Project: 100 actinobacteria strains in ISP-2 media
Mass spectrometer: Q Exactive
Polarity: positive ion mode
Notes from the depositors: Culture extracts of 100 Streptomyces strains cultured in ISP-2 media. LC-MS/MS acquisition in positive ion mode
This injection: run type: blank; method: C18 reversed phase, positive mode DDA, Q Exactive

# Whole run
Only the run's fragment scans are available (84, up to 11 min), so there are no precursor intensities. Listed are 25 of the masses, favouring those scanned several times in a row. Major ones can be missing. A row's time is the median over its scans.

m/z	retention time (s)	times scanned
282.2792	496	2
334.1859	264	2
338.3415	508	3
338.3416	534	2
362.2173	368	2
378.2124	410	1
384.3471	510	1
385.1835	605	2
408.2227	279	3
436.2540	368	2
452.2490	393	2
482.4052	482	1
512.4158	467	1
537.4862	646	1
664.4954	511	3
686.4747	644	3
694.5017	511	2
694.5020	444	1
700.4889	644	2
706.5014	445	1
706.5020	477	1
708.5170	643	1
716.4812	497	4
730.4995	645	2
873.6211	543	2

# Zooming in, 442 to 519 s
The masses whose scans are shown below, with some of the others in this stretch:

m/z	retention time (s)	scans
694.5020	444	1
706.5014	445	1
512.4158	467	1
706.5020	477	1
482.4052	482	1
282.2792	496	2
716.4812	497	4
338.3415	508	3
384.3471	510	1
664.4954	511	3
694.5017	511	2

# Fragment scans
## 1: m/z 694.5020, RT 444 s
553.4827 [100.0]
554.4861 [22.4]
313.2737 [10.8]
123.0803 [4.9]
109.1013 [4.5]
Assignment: The ion is C36H73NO9P+. Class: Glycerophospholipids.
Peaks:
- 553.4827 C34H65O5+ (C2H8NO4P lost)
- 313.2737 C19H37O3+
- 123.0803 C8H11O+
- 109.1013 C8H13+

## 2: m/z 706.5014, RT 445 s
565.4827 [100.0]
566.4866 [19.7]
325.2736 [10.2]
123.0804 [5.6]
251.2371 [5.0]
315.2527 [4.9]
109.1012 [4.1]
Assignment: Best formula C37H72NO9P as [M+H]+; not identified further.
Peaks:
- 565.4827 C35H65O5+ (C2H8NO4P lost)
- 325.2736 C20H37O3+
- 315.2527 C18H35O4+
- 251.2371 C17H31O+
- 123.0804 C8H11O+
- 109.1012 C8H13+

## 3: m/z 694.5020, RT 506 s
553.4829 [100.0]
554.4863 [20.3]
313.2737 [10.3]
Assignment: The ion is C36H73NO9P+.
Peaks:
- 553.4829 C34H65O5+ (C2H8NO4P lost)
- 313.2737 C19H37O3+

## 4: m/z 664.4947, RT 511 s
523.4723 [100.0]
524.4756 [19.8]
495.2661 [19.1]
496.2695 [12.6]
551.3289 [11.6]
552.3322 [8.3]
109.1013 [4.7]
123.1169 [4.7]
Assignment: phosphatidylethanolamine; PE 30:0; C35H70NO8P; [M+H]+.
Peaks:
- 523.4723 C33H63O4+ (C2H8NO4P lost)
- 123.1169 C9H15+
- 109.1013 C8H13+

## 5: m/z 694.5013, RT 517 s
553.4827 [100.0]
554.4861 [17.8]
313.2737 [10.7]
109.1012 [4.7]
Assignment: The ion is C36H73NO9P+.
Peaks:
- 553.4827 C34H65O5+ (C2H8NO4P lost)
- 313.2737 C19H37O3+
- 109.1012 C8H13+

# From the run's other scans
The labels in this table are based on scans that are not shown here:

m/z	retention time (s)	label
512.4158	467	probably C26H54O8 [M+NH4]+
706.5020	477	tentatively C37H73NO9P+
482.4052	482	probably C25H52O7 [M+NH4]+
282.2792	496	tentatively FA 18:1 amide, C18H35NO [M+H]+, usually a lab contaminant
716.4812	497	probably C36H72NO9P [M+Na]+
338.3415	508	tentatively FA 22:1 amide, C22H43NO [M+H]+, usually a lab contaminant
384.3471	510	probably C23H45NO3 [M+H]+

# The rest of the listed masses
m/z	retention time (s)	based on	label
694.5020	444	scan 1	C36H73NO9P+
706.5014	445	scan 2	probably C37H72NO9P [M+H]+
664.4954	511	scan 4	PE 30:0, C35H70NO8P [M+H]+
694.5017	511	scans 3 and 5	C36H73NO9P+